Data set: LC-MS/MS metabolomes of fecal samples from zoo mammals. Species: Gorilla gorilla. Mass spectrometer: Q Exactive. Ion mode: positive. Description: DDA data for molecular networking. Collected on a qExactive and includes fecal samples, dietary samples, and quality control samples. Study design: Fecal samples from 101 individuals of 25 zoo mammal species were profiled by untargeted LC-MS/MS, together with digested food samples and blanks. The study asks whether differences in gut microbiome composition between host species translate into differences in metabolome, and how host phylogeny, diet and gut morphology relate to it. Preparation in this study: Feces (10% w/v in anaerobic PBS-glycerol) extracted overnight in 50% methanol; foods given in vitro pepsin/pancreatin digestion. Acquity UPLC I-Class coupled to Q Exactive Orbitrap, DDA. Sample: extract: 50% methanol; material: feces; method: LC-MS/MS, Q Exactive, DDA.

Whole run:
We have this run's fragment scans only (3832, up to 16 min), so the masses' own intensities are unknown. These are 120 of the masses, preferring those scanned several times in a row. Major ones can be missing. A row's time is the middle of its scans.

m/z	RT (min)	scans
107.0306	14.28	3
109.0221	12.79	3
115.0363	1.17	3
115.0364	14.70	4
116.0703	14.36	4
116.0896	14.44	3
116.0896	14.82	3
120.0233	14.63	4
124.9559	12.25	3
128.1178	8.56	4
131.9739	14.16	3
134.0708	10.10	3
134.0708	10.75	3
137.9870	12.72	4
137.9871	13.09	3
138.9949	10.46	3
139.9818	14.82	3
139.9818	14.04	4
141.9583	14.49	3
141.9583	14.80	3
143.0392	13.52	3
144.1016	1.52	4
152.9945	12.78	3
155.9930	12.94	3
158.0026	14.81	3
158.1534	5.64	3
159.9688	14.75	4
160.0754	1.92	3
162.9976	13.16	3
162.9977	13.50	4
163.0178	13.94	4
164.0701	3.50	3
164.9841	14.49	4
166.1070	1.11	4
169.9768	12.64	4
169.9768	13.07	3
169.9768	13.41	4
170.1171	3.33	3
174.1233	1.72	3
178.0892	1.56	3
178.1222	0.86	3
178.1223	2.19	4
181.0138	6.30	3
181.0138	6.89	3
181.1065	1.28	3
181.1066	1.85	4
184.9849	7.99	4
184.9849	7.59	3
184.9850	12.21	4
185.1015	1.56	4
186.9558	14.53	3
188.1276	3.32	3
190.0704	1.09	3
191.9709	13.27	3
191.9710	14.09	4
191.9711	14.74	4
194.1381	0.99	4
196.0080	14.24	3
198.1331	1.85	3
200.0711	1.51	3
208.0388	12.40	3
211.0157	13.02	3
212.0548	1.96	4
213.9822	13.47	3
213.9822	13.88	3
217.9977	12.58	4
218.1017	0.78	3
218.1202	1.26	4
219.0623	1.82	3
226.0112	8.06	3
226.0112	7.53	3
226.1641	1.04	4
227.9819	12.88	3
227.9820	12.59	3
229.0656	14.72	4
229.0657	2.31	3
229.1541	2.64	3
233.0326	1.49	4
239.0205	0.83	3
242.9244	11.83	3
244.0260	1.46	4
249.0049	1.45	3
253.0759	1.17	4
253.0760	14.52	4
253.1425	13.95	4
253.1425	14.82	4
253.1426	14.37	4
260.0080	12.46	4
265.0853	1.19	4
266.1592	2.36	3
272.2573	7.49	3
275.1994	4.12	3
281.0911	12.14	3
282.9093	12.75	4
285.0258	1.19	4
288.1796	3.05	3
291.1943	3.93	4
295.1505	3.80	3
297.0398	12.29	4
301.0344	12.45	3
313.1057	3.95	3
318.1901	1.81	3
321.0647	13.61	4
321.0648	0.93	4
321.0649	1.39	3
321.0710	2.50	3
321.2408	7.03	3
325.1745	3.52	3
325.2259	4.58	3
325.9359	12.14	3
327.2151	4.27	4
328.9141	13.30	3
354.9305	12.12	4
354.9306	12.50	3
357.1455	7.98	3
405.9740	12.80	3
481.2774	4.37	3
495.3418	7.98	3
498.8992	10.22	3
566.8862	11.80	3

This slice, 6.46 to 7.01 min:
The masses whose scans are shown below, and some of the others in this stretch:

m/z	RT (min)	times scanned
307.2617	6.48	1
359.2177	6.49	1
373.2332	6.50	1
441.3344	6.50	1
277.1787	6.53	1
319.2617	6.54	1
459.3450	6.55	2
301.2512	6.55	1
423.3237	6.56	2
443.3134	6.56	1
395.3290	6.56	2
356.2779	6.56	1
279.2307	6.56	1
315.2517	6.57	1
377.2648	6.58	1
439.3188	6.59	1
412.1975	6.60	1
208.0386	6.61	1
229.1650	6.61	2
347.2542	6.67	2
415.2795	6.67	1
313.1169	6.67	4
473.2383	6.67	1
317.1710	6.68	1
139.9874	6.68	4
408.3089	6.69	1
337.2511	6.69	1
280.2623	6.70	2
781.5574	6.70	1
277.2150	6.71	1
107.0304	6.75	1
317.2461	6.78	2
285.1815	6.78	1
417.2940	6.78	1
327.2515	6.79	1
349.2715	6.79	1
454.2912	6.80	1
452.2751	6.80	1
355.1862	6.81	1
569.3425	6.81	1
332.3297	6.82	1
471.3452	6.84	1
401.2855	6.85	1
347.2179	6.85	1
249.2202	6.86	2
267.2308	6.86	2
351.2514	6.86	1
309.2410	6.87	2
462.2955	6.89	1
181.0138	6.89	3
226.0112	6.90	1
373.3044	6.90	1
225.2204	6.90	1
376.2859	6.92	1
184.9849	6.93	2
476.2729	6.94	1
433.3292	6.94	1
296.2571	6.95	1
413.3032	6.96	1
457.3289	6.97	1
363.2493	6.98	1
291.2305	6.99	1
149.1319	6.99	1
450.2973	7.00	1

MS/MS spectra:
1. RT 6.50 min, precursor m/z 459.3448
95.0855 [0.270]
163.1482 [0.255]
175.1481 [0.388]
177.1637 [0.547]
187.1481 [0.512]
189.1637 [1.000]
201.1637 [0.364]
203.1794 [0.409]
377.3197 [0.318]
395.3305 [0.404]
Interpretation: Likely formula C29H46O4 ([M+H]+, ion C29H47O4+). (p = 0.92) Class: Prenol lipids.

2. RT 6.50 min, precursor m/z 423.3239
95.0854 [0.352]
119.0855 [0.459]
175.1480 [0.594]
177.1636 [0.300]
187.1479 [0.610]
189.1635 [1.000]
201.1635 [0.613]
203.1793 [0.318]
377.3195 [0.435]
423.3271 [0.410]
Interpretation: Appears at about the same time as scan 1, and the two masses fit one molecule, C29H46O4, as [M+H]+ there and [M+H-2H2O]+ here. The ion is then C29H43O2+.

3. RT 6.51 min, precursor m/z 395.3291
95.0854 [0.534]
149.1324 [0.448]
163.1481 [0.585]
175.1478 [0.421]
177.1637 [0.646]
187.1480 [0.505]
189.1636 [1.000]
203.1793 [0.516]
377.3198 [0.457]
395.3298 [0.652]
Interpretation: Ion formula C28H43O+; adduct and structure open. (p = 1.00)

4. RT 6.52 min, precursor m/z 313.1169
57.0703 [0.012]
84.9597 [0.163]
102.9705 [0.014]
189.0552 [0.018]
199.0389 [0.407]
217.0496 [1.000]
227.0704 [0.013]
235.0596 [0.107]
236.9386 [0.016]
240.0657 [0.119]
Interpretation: Level 4: C17H16N2O4 | [M+H]+.

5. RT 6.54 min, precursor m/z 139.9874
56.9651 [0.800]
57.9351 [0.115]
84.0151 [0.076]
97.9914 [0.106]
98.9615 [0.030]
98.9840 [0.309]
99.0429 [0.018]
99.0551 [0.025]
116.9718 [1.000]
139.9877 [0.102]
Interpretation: Reads as inorganic or metal-containing ion. (p = 0.80)

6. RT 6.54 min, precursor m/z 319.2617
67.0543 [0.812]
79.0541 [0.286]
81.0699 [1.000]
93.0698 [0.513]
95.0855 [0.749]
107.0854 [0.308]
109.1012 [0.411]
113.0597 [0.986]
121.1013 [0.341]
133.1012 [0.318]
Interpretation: Ion formula C21H35O2+; adduct and structure open. (p = 1.00)

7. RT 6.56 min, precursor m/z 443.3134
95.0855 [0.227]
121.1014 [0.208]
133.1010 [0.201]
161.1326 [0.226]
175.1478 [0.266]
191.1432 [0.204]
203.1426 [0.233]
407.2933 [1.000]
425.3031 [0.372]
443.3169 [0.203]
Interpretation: Likely formula C28H42O4 ([M+H]+, ion C28H43O4+). (p = 0.82)

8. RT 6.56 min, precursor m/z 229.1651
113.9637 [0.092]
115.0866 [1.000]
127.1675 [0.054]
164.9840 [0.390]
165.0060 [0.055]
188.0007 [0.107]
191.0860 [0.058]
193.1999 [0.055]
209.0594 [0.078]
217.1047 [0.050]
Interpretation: Ion formula C10H21N4O2+; adduct and structure open. (p = 0.99)

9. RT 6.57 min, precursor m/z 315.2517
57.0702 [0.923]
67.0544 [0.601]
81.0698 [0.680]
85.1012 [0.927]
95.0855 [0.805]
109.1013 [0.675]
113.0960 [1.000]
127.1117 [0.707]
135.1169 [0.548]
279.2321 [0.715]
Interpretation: Tentatively the lipid FA 18:1;O2 (C18H34O4, [M+H]+). (p = 0.67)

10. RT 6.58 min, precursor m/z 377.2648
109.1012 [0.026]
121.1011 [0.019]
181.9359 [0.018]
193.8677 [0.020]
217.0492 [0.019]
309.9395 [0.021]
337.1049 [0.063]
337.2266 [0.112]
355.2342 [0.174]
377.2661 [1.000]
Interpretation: Best ion formula, uncertain: C21H38NaO4+. Another ion of the same compound would help confirm this.

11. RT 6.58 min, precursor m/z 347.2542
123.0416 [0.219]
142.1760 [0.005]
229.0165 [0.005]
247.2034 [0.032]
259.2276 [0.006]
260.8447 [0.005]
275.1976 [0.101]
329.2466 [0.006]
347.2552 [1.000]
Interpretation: Likely formula C20H36O3 ([M+Na]+, ion C20H36NaO3+). (p = 0.89)

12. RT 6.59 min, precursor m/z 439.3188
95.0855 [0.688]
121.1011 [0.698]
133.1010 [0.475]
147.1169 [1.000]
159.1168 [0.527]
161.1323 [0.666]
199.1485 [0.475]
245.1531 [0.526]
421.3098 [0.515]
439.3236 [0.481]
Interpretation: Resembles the [M+H-H2O]+ spectrum of Maslinic acid (CC1(C)CCC2(C(=O)O)CCC3(C)C(=CCC4C5(C)CC(O)C(O)C(C)(C)C5CCC43C)C2C1, m/z 455.3520); the precursor differs by -CH4. That gives C29H43O3+. The formula is firmer than the structure.

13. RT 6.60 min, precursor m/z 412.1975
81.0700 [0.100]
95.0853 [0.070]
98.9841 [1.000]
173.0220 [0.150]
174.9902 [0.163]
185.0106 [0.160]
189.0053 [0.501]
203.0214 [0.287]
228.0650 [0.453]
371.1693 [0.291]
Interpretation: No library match. No formula scored well. Low-mass fragments fit 95.0853 C7H11+, 81.0700 C6H9+.

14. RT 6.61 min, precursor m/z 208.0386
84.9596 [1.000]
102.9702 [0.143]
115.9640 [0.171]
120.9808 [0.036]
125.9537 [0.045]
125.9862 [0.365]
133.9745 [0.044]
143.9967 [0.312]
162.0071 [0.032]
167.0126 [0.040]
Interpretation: Probably not a sample metabolite as such: calcium adduct ion, CaC7H10N3O2+. (p = 0.80)

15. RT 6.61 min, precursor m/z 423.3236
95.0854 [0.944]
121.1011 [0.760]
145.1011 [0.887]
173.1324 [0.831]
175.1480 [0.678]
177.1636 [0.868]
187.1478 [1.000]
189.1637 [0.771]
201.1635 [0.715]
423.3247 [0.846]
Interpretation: Appears at about the same time as scan 1, and the two masses fit one molecule, C29H46O4, as [M+H]+ there and [M+H-2H2O]+ here. The ion is then C29H43O2+.

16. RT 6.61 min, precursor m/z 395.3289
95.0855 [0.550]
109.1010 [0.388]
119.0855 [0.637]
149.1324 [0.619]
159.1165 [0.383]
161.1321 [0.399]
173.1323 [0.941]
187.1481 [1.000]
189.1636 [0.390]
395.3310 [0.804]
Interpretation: Ion formula C28H43O+; adduct and structure open. (p = 0.97)

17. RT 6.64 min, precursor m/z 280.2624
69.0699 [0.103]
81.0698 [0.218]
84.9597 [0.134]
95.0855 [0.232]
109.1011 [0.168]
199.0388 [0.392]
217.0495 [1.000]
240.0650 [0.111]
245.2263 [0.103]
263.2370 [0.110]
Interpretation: Best ion formula, uncertain: C18H34NO+. Another ion of the same compound would help confirm this. Some main peaks are unassigned, so the spectrum may be mixed.

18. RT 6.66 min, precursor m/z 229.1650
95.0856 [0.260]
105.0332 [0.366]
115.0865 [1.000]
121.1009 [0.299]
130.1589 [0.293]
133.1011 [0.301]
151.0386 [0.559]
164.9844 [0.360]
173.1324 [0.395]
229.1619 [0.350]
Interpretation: Best ion formula, uncertain: C10H21N4O2+. This scan alone may not settle the call. (p = 0.75)

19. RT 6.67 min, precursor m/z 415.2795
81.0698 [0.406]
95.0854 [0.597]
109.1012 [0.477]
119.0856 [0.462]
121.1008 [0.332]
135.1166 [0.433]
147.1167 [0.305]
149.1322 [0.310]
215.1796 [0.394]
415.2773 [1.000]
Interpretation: Formula C24H40O4, ion [M+Na]+. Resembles Deoxycholic acid (CC(CCC(=O)O)C1CCC2C3CCC4CC(O)CCC4(C)C3CC(O)C12C) but not peak for peak; possibly an isomer.

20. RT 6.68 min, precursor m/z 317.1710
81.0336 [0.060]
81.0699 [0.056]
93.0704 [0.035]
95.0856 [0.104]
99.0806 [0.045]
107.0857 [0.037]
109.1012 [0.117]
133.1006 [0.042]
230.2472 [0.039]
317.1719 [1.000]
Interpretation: Likely formula C17H26O4 ([M+Na]+, ion C17H26NaO4+). (p = 0.91)

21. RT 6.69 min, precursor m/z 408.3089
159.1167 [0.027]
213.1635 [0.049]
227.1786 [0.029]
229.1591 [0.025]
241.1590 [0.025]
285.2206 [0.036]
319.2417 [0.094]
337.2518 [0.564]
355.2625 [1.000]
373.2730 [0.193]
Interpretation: Likely formula C24H38O4 ([M+NH4]+, ion C24H42NO4+). (p = 0.94).
Possible structures for C24H38O4 [M+NH4]+ (probability): 12alpha-hydroxy-3-oxo-5beta-cholan-24-oate, CC(CCC(=O)O)C1CCC2C3CCC4CC(=O)CCC4(C)C3CC(O)C12C (0.28); 7alpha-hydroxy-3-oxo-5beta-cholan-24-oate, CC(CCC(=O)O)C1CCC2C3C(O)CC4CC(=O)CCC4(C)C3CCC12C (0.21); CC(CCC(=O)O)C1CCC2C3CC(=O)C4CC(O)CCC4(C)C3CCC12C (0.03); other (0.48)

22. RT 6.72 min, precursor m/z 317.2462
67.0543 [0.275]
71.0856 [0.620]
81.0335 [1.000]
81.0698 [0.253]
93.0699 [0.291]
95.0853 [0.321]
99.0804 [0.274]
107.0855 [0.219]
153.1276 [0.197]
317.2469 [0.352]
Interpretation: Ion formula C21H33O2+; adduct and structure open. (p = 0.99)

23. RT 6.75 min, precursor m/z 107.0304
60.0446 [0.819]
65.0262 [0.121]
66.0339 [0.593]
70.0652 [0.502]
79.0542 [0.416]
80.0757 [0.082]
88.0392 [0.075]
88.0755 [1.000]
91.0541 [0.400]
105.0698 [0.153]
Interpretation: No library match. No formula scored well.

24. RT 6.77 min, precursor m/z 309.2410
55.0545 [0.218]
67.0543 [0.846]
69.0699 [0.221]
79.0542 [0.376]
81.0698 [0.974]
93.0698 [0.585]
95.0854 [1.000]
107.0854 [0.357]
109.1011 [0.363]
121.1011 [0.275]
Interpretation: Ion formula C19H33O3+; adduct and structure open. (p = 1.00)

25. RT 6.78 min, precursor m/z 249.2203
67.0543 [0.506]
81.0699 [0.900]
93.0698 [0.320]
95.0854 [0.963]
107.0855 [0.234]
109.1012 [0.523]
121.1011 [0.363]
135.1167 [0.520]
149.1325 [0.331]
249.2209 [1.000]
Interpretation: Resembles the [M+H-H2O]+ spectrum of FA 16:1 (m/z 237.2213); the precursor differs by +C. That gives C17H29O+.

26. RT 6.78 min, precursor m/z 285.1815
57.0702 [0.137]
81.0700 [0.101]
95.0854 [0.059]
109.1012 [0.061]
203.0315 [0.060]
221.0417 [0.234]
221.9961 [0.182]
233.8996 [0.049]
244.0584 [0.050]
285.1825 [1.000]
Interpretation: Ion formula C17H26NaO2+; adduct and structure open. Another ion of the same compound would help confirm this.

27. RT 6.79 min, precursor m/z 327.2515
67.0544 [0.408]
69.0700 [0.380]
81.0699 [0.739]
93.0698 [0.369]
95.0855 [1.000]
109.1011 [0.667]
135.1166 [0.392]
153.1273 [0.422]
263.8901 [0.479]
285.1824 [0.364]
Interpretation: Ion formula C19H35O4+; adduct and structure open. (p = 1.00)

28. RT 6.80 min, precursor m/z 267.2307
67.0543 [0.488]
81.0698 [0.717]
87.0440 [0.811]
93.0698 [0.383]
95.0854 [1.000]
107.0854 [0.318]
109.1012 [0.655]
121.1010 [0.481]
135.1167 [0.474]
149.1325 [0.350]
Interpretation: Ion formula C17H31O2+; adduct and structure open. (p = 1.00)

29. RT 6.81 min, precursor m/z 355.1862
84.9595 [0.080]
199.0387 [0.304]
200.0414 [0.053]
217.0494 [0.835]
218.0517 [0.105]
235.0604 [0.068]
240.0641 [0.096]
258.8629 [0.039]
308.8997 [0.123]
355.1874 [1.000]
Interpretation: Likely formula C20H28O4 ([M+Na]+, ion C20H28NaO4+).

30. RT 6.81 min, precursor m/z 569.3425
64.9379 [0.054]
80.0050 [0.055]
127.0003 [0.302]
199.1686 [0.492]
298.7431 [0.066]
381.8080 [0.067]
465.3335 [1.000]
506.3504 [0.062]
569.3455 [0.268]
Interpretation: Best ion formula, uncertain: C32H50NaO7+. (p = 0.71)

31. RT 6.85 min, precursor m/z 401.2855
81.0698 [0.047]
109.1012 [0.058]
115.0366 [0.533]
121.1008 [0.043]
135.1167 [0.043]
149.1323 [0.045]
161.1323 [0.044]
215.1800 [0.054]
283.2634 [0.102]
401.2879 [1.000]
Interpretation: Best ion formula, uncertain: C20H42NaO6+. (p = 0.54)

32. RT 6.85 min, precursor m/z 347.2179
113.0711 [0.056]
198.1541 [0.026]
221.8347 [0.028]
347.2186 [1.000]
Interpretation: Ion formula C19H32NaO4+; adduct and structure open. Another ion of the same compound would help confirm this.

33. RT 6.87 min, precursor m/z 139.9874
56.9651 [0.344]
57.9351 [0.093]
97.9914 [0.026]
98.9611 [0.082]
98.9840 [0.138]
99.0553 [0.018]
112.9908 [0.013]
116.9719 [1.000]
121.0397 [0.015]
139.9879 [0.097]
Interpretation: Reads as inorganic or metal-containing ion. (p = 0.80)

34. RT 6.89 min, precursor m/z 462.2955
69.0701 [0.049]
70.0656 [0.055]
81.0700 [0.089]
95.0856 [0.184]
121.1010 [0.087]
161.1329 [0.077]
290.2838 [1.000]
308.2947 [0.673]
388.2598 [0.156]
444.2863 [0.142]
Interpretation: Probably LPE O-18:3, C23H44NO6P, as [M+H]+. (p = 0.81)

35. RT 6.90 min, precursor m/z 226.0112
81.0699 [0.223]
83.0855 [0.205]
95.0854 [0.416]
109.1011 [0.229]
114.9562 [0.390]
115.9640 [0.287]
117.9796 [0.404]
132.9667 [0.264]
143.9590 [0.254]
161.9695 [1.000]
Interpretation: Reads as inorganic or metal-containing ion. (p = 0.80)

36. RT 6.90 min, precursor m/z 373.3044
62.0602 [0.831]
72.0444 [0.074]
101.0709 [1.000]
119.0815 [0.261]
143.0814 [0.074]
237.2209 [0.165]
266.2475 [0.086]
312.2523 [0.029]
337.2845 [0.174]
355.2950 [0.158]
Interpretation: Likely formula C20H40N2O4 ([M+H]+, ion C20H41N2O4+). (p = 0.99).
Possible structures for C20H40N2O4 [M+H]+ (probability): CCCCCCCCCCCCCC(O)CC(=O)NCC(=O)NCCO (in silico) (0.20); other (0.80)

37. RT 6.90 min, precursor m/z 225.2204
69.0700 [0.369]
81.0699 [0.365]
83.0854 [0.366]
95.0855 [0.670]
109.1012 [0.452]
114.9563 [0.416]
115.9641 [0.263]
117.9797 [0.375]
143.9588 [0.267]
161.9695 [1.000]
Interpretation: Likely formula C15H28O ([M+H]+, ion C15H29O+). Some main peaks are unassigned, so the spectrum may be mixed.

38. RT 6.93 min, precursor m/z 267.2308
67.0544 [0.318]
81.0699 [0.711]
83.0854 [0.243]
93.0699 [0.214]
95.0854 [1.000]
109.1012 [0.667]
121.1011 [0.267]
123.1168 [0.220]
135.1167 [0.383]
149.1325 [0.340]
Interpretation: Ion formula C17H31O2+; adduct and structure open. (p = 0.99)

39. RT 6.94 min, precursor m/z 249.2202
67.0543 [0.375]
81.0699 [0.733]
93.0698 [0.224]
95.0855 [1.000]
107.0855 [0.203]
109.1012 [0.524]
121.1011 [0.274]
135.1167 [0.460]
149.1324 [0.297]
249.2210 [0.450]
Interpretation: Ion formula C17H29O+; adduct and structure open. (p = 1.00)

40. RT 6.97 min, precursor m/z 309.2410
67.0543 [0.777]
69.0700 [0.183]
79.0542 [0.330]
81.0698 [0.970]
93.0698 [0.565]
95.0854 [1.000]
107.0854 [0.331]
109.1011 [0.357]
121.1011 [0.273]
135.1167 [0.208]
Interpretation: Ion formula C19H33O3+; adduct and structure open. (p = 1.00)

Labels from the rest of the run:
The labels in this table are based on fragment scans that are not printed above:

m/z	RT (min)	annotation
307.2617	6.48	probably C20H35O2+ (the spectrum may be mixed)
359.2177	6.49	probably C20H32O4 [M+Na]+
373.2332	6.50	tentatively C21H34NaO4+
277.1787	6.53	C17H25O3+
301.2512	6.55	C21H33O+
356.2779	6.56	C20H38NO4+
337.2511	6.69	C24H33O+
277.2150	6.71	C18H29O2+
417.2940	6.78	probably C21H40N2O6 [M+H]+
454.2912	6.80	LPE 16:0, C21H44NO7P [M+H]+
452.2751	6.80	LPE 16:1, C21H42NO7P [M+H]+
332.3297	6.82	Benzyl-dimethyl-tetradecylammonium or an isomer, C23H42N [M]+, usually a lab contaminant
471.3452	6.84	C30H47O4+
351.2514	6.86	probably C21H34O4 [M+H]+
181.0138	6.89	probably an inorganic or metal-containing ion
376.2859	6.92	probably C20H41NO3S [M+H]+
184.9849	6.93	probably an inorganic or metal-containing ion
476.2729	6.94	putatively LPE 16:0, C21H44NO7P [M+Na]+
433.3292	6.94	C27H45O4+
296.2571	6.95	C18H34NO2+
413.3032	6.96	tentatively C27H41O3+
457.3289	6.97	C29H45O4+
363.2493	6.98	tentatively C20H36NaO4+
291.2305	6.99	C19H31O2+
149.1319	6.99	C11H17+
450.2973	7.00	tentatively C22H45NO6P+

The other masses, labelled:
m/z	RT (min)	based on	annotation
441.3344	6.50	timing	probably [M+H-H2O]+ of the molecule that gives 459.3450 (C29H46O4)
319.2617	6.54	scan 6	C21H35O2+
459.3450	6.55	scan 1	probably C29H46O4 [M+H]+
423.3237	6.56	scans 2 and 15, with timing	probably [M+H-2H2O]+ of the molecule that gives 459.3450 (C29H46O4)
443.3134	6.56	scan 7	probably C28H42O4 [M+H]+
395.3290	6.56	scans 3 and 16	C28H43O+
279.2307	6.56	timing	probably [M+H-2H2O]+ of the molecule that gives 315.2517 (tentatively FA 18:1;O2)
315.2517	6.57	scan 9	tentatively FA 18:1;O2, C18H34O4 [M+H]+
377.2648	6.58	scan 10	tentatively C21H38NaO4+
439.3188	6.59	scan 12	C29H43O3+
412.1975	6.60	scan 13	unknown
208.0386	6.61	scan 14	probably a calcium adduct ion
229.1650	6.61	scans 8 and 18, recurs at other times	C10H21N4O2+ (perhaps background, or a peak's tail)
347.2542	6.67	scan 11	probably C20H36O3 [M+Na]+
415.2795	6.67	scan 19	tentatively Deoxycholic acid or an isomer, C24H40O4 [M+Na]+
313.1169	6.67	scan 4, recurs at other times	probably C17H16N2O4 [M+H]+ (perhaps background, or a peak's tail)
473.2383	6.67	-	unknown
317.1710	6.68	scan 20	probably C17H26O4 [M+Na]+
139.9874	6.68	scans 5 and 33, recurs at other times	probably an inorganic or metal-containing ion (perhaps background, or a peak's tail)
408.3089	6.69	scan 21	probably C24H38O4 [M+NH4]+
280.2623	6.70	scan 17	tentatively C18H34NO+ (the spectrum may be mixed)
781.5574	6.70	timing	probably [2M+H]+ of the molecule that gives 408.3089 (C24H38O4)
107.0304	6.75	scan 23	unknown
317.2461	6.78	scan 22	C21H33O2+
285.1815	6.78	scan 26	probably C17H26NaO2+
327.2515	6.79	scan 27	C19H35O4+
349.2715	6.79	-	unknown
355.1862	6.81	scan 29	probably C20H28O4 [M+Na]+
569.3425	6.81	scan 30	tentatively C32H50NaO7+
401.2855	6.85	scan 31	tentatively C20H42NaO6+
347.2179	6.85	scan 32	probably C19H32NaO4+
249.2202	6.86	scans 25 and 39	C17H29O+
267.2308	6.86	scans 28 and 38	C17H31O2+
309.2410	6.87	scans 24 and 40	C19H33O3+
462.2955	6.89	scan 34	likely LPE O-18:3, C23H44NO6P [M+H]+
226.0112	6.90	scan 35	probably an inorganic or metal-containing ion
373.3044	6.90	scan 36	probably C20H40N2O4 [M+H]+
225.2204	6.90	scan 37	probably C15H28O [M+H]+ (the spectrum may be mixed)

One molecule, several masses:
- At 6.55 min, 3 masses probably come from one molecule, C29H46O4: 459.3450 [M+H]+, 441.3344 [M+H-H2O]+ and 423.3237 [M+H-2H2O]+.
- At 6.57 min, 2 masses probably come from one molecule, tentatively FA 18:1;O2 (C18H34O4): 315.2517 [M+H]+ and 279.2307 [M+H-2H2O]+.
- At 6.69 min, 2 masses probably come from one molecule, C24H38O4: 408.3089 [M+NH4]+ and 781.5574 [2M+H]+.